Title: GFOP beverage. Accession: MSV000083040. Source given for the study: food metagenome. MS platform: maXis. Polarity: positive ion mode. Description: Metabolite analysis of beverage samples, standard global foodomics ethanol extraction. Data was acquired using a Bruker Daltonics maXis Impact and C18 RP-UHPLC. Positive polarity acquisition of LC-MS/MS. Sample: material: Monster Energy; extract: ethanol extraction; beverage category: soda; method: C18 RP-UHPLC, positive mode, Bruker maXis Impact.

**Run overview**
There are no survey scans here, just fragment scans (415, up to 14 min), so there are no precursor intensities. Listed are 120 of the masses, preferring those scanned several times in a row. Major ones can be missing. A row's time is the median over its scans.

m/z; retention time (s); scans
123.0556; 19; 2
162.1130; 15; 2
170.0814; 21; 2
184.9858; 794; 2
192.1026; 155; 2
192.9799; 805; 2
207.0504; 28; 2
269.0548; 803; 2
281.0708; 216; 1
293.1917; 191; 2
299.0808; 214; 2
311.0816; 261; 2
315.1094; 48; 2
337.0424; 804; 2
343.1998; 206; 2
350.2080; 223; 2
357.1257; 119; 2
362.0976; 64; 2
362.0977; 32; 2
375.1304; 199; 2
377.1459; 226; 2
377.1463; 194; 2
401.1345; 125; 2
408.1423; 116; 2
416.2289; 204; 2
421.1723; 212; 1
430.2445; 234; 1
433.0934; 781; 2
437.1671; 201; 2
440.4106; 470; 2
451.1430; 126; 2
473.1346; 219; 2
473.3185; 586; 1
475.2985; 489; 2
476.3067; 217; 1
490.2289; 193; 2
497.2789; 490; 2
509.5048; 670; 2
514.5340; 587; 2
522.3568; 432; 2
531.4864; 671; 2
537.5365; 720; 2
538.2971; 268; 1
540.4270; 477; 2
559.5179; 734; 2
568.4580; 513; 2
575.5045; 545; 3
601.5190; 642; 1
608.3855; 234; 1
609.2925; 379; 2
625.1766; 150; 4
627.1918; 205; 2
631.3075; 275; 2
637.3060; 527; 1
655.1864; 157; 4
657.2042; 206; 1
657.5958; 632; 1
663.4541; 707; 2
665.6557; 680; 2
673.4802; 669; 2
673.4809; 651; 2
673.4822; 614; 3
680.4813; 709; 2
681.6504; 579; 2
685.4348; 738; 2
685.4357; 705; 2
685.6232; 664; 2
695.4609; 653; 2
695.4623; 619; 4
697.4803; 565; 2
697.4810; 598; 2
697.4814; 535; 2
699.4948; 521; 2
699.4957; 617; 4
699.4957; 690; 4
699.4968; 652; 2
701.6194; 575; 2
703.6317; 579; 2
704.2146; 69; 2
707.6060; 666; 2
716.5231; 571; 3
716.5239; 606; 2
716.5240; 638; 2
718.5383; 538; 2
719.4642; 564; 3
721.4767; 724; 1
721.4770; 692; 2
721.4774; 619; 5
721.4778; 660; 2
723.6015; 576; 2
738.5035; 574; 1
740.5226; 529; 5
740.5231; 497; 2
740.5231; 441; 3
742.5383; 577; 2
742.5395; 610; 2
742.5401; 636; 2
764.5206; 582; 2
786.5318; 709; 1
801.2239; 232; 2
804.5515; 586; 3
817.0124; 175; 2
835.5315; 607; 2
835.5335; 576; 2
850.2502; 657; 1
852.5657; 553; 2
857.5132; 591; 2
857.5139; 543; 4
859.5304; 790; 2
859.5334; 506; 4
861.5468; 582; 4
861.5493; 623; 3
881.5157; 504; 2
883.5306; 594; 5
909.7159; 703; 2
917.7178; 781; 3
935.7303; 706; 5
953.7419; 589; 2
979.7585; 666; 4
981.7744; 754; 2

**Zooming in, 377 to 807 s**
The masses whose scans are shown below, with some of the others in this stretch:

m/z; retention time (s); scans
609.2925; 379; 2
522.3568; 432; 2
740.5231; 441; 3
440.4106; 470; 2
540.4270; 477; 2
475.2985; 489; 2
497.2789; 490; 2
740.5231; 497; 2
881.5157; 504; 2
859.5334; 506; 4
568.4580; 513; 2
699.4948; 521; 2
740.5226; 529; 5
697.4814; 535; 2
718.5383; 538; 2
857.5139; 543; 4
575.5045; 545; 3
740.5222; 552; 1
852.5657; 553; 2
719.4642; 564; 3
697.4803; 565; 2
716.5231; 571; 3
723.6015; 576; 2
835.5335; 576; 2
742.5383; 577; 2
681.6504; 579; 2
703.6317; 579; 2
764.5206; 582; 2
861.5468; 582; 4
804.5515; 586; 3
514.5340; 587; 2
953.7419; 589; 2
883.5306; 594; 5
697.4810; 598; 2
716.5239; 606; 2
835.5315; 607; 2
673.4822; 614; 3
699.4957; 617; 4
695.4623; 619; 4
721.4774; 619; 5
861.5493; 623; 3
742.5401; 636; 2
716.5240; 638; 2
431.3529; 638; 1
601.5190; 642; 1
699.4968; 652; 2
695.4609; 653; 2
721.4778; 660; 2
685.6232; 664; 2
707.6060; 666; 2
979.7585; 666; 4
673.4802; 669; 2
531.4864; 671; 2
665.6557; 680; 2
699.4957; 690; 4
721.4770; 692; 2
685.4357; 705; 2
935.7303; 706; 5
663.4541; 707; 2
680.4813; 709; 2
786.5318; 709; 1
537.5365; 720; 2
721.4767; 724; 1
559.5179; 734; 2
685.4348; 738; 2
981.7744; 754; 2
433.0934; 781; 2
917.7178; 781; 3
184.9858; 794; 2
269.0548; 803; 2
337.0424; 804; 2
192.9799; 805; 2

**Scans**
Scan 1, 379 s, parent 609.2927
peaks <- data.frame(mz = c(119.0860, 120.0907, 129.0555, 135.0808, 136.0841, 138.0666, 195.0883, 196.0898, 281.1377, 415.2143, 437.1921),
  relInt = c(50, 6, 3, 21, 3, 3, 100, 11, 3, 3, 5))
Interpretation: By mass alone: 135.0808 C9H11O+, 119.0860 C9H11+. No formula scored well. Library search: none.

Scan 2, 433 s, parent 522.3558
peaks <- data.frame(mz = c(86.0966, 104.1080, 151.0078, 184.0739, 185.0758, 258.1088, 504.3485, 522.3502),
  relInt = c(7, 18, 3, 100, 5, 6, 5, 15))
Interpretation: lysophosphatidylcholine; LPC 18:1; C26H52NO7P; [M+H]+.
Peaks: 86.0966 = C5H12N+; 104.1080 = C5H14NO+; 184.0739 = C5H15NO4P+

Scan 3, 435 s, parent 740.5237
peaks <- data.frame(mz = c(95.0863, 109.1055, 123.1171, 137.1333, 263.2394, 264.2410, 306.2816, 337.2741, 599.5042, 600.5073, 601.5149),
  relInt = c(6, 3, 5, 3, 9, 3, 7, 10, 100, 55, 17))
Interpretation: PE 36:4, C41H74NO8P, [M+H]+; phosphatidylethanolamine by its class-specific fragments. Sum composition; the individual chains are not resolved.
Peaks: 95.0863 = C7H11+; 123.1171 = C9H15+; 337.2741 = C21H37O3+; 599.5042 = C39H67O4+ loss of C2H8NO4P

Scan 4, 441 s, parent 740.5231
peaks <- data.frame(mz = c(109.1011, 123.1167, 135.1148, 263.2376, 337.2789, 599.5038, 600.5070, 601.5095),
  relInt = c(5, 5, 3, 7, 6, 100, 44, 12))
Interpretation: PE 36:4, C41H74NO8P, [M+H]+; phosphatidylethanolamine by its class-specific fragments.
Peaks: 109.1011 = C8H13+; 123.1167 = C9H15+; 263.2376 = C18H31O+; 599.5038 = C39H67O4+ loss of C2H8NO4P

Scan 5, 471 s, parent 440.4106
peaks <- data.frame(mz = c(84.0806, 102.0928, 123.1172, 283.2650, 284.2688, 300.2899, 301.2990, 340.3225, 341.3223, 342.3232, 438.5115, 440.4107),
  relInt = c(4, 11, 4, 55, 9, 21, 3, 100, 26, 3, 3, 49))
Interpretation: C27H54NO3+; most likely C27H53NO3 as [M+H]+. No structure assigned.
Structure candidates for C27H53NO3 [M+H]+, most likely first: 0.20 CCCCCCCCCCCCCCCC(=O)OCCN1C(C)(C)CC(O)CC1(C)C (in silico); 0.80 none of these
Peaks: 300.2899 = C18H38NO2+ loss of C9H16O; 340.3225 = C21H42NO2+ loss of C6H12O; 341.3223 = C25H41+; 440.4107 = precursor

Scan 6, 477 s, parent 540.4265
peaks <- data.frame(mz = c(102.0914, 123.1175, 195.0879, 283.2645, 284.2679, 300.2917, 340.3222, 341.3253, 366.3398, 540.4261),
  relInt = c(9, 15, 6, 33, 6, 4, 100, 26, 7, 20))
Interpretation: C31H58NO6+; most likely C31H57NO6 as [M+H]+. No structure assigned.
Structure candidates for C31H57NO6 [M+H]+, most likely first: 0.23 CCCCCCCCCCCCCCCC(=O)OCCN1C(C)(C)CC(OC(=O)CCC(=O)O)CC1(C)C (in silico); 0.77 none of these
Peaks: 102.0914 = C5H12NO+; 123.1175 = C9H15+; 195.0879 = C7H15O6+; 283.2645 = C18H35O2+; 340.3222 = C21H42NO2+; 540.4261 = precursor

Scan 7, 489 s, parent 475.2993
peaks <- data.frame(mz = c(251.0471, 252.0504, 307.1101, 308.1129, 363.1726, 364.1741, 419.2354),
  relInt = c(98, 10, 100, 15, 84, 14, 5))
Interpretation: C28H44O4P+; most likely C28H43O4P as [M+H]+. No structure assigned.
Peaks: 251.0471 = C12H12O4P+; 307.1101 = C16H20O4P+ loss of C12H24; 363.1726 = C20H28O4P+ loss of C8H16; 419.2354 = C24H36O4P+ loss of C4H8

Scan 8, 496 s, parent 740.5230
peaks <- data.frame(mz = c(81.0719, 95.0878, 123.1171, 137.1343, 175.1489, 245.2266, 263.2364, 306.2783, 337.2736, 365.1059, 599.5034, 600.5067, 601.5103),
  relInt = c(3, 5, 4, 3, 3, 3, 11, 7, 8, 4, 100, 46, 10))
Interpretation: PE 36:4, C41H74NO8P, [M+H]+; phosphatidylethanolamine by its class-specific fragments.
Peaks: 123.1171 = C9H15+; 337.2736 = C21H37O3+; 599.5034 = C39H67O4+ loss of C2H8NO4P

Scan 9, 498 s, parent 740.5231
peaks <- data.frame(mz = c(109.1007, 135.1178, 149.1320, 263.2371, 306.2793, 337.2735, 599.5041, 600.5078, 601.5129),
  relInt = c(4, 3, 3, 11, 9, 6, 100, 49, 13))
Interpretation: Fragments are those of a phosphatidylethanolamine. Mass fits PE 36:4, C41H74NO8P, as [M+H]+. Sum composition; the individual chains are not resolved.
Peaks: 263.2371 = C18H31O+; 306.2793 = C20H36NO+; 599.5041 = C39H67O4+ loss of C2H8NO4P

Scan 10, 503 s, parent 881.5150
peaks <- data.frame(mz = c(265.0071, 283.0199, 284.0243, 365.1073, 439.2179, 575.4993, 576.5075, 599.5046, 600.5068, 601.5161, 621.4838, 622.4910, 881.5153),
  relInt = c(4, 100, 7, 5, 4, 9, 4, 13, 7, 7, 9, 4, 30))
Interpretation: C45H79NaO13P+; most likely C45H79O13P as [M+Na]+. No structure assigned.
Peaks: 283.0199 = C6H13NaO9P+; 881.5153 = precursor

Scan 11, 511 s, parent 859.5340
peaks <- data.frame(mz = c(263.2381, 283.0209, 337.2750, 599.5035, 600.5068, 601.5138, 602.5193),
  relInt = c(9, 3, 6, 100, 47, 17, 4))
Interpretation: Comes out with scan 10, and the two masses fit one molecule, C45H79O13P, as [M+Na]+ there and [M+H]+ here. A weak lead: PI 36:4, C45H79O13P, [M+H]+.
Peaks: 263.2381 = C18H31O+; 337.2750 = C21H37O3+; 599.5035 = C39H67O4+

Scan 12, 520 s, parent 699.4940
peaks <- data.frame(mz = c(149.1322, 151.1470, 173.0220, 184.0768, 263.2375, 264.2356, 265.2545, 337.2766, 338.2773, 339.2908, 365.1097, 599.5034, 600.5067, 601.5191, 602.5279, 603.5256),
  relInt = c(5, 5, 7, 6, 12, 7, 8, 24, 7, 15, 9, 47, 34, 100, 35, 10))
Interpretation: Lipid PA 36:3 (C39H71O8P, [M+H]+); chains and positions are not fixed.
Peaks: 149.1322 = C11H17+; 173.0220 = C3H10O6P+; 263.2375 = C18H31O+; 339.2908 = C21H39O3+; 599.5034 = C39H67O4+; 601.5191 = C39H69O4+ loss of H3PO4; 602.5279 = C39H70O4+•

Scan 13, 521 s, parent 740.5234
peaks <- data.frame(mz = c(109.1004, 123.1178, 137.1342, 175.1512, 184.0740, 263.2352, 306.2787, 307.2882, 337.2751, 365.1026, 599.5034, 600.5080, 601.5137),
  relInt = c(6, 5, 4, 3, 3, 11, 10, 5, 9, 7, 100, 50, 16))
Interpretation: phosphatidylethanolamine; PE 36:4; C41H74NO8P; [M+H]+.
Peaks: 123.1178 = C9H15+; 337.2751 = C21H37O3+; 599.5034 = C39H67O4+ loss of C2H8NO4P

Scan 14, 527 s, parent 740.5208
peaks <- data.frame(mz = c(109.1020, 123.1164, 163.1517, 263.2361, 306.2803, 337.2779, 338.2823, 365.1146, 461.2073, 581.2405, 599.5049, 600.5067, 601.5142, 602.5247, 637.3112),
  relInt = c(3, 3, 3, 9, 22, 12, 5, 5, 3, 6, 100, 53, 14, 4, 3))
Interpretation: phosphatidylethanolamine; PE 36:4; C41H74NO8P; [M+H]+.
Peaks: 306.2803 = C20H36NO+; 337.2779 = C24H35N+•; 599.5049 = C39H67O4+ loss of C2H8NO4P

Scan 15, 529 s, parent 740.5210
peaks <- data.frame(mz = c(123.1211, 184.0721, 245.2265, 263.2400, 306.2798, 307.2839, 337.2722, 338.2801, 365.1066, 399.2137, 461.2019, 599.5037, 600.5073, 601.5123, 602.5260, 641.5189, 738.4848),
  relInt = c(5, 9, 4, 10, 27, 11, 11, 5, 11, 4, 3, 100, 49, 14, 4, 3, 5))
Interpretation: The ion is C41H75NO8P+. Class: Glycerophospholipids.
Peaks: 306.2798 = C20H36NO+; 599.5037 = C39H67O4+ loss of C2H8NO4P

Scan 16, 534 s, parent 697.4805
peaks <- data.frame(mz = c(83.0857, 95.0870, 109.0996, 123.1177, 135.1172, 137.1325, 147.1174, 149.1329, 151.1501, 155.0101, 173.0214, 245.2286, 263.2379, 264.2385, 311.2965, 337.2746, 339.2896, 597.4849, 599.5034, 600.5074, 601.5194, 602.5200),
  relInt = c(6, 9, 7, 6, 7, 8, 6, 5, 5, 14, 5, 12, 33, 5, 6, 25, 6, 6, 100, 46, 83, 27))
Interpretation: C39H70O8P+; most likely C39H69O8P as [M+H]+. No structure assigned.
Peaks: 83.0857 = C6H11+; 123.1177 = C9H15+; 135.1172 = C10H15+; 137.1325 = C10H17+; 147.1174 = C11H15+; 149.1329 = C11H17+; 155.0101 = C3H8O5P+; 173.0214 = C3H10O6P+; 263.2379 = C18H31O+; 337.2746 = C21H37O3+; 339.2896 = C21H39O3+; 599.5034 = C39H67O4+ loss of H3PO4; 601.5194 = C39H69O4+ loss of HO4P

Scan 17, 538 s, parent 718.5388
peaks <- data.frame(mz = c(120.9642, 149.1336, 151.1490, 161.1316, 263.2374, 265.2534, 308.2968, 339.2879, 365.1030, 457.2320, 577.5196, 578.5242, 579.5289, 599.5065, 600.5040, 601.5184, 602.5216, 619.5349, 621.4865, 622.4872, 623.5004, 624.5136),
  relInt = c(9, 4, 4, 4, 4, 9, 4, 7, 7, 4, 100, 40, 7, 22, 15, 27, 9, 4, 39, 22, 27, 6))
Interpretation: Level 3: PE 34:1 | C39H76NO8P | [M+H]+.
Peaks: 151.1490 = C11H19+; 263.2374 = C18H31O+; 265.2534 = C18H33O+; 577.5196 = C37H69O4+ loss of C2H8NO4P; 621.4865 = C34H70O7P+ loss of C5H7NO; 624.5136 = C37H71NO4P+ loss of C2H6O4

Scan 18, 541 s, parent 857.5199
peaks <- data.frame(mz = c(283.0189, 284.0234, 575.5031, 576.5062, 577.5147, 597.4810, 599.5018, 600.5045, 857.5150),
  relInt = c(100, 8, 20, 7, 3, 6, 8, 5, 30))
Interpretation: C43H79NaO13P+; most likely C43H79O13P as [M+Na]+. No structure assigned. Class: Glycerophospholipids.
Peaks: 283.0189 = C6H13NaO9P+; 599.5018 = C37H68NaO4+; 857.5150 = precursor

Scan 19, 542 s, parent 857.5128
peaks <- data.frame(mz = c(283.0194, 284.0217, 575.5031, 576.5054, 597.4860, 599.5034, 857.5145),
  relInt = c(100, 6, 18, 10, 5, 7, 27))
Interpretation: C43H79NaO13P+; most likely C43H79O13P as [M+Na]+. No structure assigned. Class: Glycerophospholipids.
Peaks: 283.0194 = C6H13NaO9P+; 857.5145 = precursor

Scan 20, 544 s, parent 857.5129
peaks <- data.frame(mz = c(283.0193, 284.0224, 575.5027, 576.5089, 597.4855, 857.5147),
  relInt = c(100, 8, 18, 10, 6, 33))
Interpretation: C43H79NaO13P+; most likely C43H79O13P as [M+Na]+. No structure assigned.
Peaks: 283.0193 = C6H13NaO9P+; 575.5027 = C35H68NaO4+; 857.5147 = precursor

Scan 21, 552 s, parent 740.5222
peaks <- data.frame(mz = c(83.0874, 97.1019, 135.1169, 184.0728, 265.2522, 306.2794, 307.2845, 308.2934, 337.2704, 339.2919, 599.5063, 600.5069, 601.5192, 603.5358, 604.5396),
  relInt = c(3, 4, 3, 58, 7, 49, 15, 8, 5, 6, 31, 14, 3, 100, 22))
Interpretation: The ion is C41H75NO8P+. Class: Glycerophospholipids.
Peaks: 97.1019 = C7H13+; 306.2794 = C20H36NO+; 599.5063 = C39H67O4+ loss of C2H8NO4P; 603.5358 = C39H71O4+ loss of C2H4NO4P

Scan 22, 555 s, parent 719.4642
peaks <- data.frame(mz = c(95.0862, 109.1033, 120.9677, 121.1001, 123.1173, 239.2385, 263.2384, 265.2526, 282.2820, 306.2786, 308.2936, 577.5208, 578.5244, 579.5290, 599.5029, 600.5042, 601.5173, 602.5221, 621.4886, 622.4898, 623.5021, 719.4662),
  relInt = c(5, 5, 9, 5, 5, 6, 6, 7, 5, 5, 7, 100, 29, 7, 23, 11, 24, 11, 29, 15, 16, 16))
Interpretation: C39H69NaO8P+; most likely C39H69O8P as [M+Na]+. No structure assigned.
Peaks: 95.0862 = C7H11+; 123.1173 = C9H15+; 239.2385 = C16H31O+; 263.2384 = C18H31O+; 265.2526 = C18H33O+; 577.5208 = C37H69O4+ loss of C2NaO4P; 599.5029 = C37H68NaO4+ loss of C2HO4P; 621.4886 = C39H66NaO4+ loss of H3PO4; 623.5021 = C39H68NaO4+ loss of HO4P; 719.4662 = precursor

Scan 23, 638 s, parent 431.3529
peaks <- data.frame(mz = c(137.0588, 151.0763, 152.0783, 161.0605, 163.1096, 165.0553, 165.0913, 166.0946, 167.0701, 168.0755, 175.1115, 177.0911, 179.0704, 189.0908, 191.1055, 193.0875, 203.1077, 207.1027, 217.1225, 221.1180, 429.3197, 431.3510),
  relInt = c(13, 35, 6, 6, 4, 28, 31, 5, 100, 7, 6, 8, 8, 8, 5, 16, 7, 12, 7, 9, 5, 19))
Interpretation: C28H47O3+; most likely C28H46O3 as [M+H]+. No structure assigned.
Structure candidates for C28H46O3 [M+H]+, most likely first: 0.11 CC1=C(C)C2=C(CCC(C)(CCCC(C)CCCC(C)CCCC(C)C)O2)C(=O)C1=O; 0.06 CC(=CCC1=C(O)C(C)=C(C)C(=O)C1=O)CCCC(C)CCCC(C)CCCC(C)C; 0.05 Cc1c(O)cc2c(c1C)OC(C)(CCCC(C)CCCC(C)CCCC(C)C)CC2=O; 0.03 Cc1c(O)cc2c(c1C=O)OC(C)(CCCC(C)CCCC(C)CCCC(C)C)CC2; 0.75 none of these
Peaks: 151.0763 = C9H11O2+; 161.0605 = C10H9O2+; 165.0553 = C9H9O3+; 165.0913 = C10H13O2+; 167.0701 = C9H11O3+; 175.1115 = C12H15O+; 177.0911 = C11H13O2+; 179.0704 = C10H11O3+; 189.0908 = C12H13O2+; 203.1077 = C13H15O2+; 207.1027 = C12H15O3+; 217.1225 = C14H17O2+; 221.1180 = C13H17O3+; 431.3510 = precursor

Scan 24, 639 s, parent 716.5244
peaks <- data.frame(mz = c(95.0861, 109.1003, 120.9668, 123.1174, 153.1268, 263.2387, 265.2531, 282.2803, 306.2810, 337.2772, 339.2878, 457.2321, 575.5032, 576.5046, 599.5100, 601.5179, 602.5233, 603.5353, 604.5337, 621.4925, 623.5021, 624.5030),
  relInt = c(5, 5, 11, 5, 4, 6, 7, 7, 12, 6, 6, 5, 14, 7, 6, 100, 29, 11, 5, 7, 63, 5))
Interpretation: Ion formula probably C39H75NO8P+.

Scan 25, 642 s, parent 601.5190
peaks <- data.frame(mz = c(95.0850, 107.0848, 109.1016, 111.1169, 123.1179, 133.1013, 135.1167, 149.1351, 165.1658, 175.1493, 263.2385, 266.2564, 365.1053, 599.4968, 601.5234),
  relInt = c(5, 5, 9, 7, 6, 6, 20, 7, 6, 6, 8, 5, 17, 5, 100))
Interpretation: By mass alone: 135.1167 C10H15+, 133.1013 C10H13+, 111.1169 C8H15+, 109.1016 C8H13+. No formula scored well. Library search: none.

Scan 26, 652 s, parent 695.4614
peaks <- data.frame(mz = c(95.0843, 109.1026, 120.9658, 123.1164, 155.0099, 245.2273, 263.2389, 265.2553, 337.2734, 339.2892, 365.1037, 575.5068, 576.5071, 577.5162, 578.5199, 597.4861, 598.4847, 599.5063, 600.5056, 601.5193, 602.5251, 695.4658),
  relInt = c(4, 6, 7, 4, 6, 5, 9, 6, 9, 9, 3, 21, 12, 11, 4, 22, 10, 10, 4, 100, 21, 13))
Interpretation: The ion is C37H69NaO8P+. Another ion of the same compound would help confirm this. Much of the strong signal is not assigned to this ion.

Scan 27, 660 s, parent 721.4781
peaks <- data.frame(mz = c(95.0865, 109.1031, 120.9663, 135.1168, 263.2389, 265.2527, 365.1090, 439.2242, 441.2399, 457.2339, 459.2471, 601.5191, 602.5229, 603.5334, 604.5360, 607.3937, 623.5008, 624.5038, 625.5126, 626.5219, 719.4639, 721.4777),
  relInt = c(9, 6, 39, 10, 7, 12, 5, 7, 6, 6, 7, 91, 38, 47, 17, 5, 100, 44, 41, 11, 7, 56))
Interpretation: Probably PA 36:3, C39H71O8P, as [M+Na]+.

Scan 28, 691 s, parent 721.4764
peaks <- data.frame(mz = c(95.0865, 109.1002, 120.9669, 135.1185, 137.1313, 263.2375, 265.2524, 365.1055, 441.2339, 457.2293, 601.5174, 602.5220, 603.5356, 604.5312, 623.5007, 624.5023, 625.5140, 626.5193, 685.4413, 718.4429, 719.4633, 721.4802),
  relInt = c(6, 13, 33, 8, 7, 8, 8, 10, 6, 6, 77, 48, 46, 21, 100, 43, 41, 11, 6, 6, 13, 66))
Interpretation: Probably PA 36:3, C39H71O8P, as [M+Na]+.

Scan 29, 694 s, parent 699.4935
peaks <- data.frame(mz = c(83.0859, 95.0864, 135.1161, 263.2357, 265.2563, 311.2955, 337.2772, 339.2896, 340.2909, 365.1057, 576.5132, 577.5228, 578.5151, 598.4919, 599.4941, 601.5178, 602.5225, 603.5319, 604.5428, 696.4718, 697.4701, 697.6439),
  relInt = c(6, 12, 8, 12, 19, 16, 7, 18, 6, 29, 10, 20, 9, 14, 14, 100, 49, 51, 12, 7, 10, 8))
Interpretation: Elutes with scan 28, and together they fit one molecule, C39H71O8P, as [M+Na]+ there and [M+H]+ here. From this scan alone: Mass differences fit H3PO4 to 601.5178. By mass alone: 95.0864 C7H11+, 83.0859 C6H11+. No formula scored well. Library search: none.

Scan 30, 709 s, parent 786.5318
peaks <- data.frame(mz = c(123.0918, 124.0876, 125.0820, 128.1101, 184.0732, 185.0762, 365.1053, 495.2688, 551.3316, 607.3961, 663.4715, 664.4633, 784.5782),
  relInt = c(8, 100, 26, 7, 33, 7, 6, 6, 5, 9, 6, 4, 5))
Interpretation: By mass alone: 124.0876 C6H10N3+, 123.0918 C7H11N2+. No formula scored well. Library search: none.

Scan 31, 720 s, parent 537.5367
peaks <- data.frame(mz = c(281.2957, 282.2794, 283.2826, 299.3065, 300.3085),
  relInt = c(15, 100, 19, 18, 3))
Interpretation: Tentatively N-[2-(hexadecanoylamino)ethyl]hexadecanamide, CCCCCCCCCCCCCCCC(=O)NCCNC(=O)CCCCCCCCCCCCCCC or a related isomer (C34H68N2O2, [M+H]+). Class: Fatty Acyls.
Peaks: 281.2957 = C18H37N2+; 282.2794 = C18H36NO+; 299.3065 = C18H39N2O+

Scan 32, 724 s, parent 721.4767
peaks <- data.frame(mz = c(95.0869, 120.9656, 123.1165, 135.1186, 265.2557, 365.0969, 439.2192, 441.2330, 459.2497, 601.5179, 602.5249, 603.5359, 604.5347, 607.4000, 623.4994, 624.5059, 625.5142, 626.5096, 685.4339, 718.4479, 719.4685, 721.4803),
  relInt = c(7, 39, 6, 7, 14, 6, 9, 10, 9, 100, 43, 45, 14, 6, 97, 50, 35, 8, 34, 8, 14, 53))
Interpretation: Probably PA 36:3, C39H71O8P, as [M+Na]+.

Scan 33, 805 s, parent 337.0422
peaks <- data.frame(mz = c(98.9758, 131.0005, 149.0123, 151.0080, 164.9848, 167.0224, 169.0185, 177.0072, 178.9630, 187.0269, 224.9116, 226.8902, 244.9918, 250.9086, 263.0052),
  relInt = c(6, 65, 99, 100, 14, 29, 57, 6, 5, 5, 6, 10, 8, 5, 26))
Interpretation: Likely metal adduct ion.

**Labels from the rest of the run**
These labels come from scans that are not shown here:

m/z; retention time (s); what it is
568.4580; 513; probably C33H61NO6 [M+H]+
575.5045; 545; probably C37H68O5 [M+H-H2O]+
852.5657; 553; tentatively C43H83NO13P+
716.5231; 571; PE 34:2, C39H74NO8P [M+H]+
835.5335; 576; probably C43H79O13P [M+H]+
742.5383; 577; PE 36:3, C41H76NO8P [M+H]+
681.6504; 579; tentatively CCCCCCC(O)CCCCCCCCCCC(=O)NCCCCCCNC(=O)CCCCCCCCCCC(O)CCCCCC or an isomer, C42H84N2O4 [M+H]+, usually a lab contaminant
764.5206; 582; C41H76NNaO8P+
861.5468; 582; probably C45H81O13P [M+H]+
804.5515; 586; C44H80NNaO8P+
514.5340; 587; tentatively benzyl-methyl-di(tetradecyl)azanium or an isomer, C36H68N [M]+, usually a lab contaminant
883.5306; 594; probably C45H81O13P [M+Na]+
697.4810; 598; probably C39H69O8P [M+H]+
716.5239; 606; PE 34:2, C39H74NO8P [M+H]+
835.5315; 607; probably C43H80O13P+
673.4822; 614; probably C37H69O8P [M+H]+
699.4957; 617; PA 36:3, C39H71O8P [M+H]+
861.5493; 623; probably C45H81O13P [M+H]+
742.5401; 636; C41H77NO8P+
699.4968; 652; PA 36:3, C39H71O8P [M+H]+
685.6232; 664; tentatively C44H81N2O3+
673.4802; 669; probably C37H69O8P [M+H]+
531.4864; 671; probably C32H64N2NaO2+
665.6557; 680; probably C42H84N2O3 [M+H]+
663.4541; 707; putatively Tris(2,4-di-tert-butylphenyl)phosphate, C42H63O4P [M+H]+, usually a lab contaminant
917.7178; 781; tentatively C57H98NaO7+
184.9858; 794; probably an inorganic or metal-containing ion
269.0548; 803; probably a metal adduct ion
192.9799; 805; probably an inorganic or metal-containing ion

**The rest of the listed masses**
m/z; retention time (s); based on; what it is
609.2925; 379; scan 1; unassigned
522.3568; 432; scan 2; LPC 18:1, C26H52NO7P [M+H]+
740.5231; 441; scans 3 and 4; PE 36:4, C41H74NO8P [M+H]+
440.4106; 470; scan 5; probably C27H53NO3 [M+H]+
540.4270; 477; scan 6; probably C31H57NO6 [M+H]+
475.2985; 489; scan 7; probably C28H43O4P [M+H]+
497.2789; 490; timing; probably [M+Na]+ of the molecule that gives 475.2985 (C28H43O4P)
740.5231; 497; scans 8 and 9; PE 36:4, C41H74NO8P [M+H]+
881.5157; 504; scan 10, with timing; probably [M+Na]+ of the molecule that gives 859.5334 (tentatively PI 36:4)
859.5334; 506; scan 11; tentatively PI 36:4, C45H79O13P [M+H]+
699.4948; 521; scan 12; PA 36:3, C39H71O8P [M+H]+
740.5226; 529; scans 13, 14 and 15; PE 36:4, C41H74NO8P [M+H]+
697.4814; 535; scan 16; probably C39H69O8P [M+H]+
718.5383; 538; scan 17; PE 34:1, C39H76NO8P [M+H]+
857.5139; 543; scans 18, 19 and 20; probably C43H79O13P [M+Na]+
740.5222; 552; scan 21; C41H75NO8P+
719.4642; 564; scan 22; probably C39H69O8P [M+Na]+
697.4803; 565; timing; probably [M+H]+ of the molecule that gives 719.4642 (C39H69O8P)
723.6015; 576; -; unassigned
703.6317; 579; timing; probably [M+Na]+ of the molecule that gives 681.6504 (C42H84N2O4), usually a lab contaminant
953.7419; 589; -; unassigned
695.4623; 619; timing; probably [M+Na]+ of the molecule that gives 673.4822 (C37H69O8P)
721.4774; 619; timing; probably [M+Na]+ of the molecule that gives 699.4957 (PA 36:3)
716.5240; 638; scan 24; tentatively C39H75NO8P+
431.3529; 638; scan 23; probably C28H46O3 [M+H]+
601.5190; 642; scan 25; unassigned
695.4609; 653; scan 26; probably C37H69NaO8P+ (the spectrum may be mixed)
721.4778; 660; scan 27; likely PA 36:3, C39H71O8P [M+Na]+
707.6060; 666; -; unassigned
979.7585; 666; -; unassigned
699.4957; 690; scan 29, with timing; probably [M+H]+ of the molecule that gives 721.4770 (likely PA 36:3)
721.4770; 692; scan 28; likely PA 36:3, C39H71O8P [M+Na]+
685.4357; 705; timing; probably [M+Na]+ of the molecule that gives 663.4541 (putatively Tris(2,4-di-tert-butylphenyl)phosphate), usually a lab contaminant
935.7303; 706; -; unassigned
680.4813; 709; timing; probably [M+NH4]+ of the molecule that gives 663.4541 (putatively Tris(2,4-di-tert-butylphenyl)phosphate), usually a lab contaminant
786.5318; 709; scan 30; unassigned
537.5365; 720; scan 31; tentatively N-[2-(hexadecanoylamino)ethyl]hexadecanamide or an isomer, C34H68N2O2 [M+H]+, usually a lab contaminant
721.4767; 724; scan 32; likely PA 36:3, C39H71O8P [M+Na]+
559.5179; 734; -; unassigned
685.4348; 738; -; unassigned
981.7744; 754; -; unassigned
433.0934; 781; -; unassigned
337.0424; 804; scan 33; probably a metal adduct ion

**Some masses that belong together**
- At 489 s, 2 masses probably come from one molecule, C28H43O4P: 475.2985 [M+H]+ and 497.2789 [M+Na]+.
- At 506 s, 2 masses probably come from one molecule, tentatively PI 36:4 (C45H79O13P): 859.5334 [M+H]+ and 881.5157 [M+Na]+.
- At 564 s, 2 masses probably come from one molecule, C39H69O8P: 719.4642 [M+Na]+ and 697.4803 [M+H]+.
- At 579 s, 2 masses probably come from one molecule, tentatively CCCCCCC(O)CCCCCCCCCCC(=O)NCCCCCCNC(=O)CCCCCCCCCCC(O)CCCCCC or an isomer (C42H84N2O4), usually a lab contaminant: 681.6504 [M+H]+ and 703.6317 [M+Na]+.
- At 614 s, 2 masses probably come from one molecule, C37H69O8P: 673.4822 [M+H]+ and 695.4623 [M+Na]+.
- At 617 s, 2 masses probably come from one molecule, PA 36:3 (C39H71O8P): 699.4957 [M+H]+ and 721.4774 [M+Na]+.
- At 692 s, 2 masses probably come from one molecule, likely PA 36:3 (C39H71O8P): 721.4770 [M+Na]+ and 699.4957 [M+H]+.
- At 707 s, 3 masses probably come from one molecule, putatively Tris(2,4-di-tert-butylphenyl)phosphate (C42H63O4P), usually a lab contaminant: 663.4541 [M+H]+, 685.4357 [M+Na]+ and 680.4813 [M+NH4]+.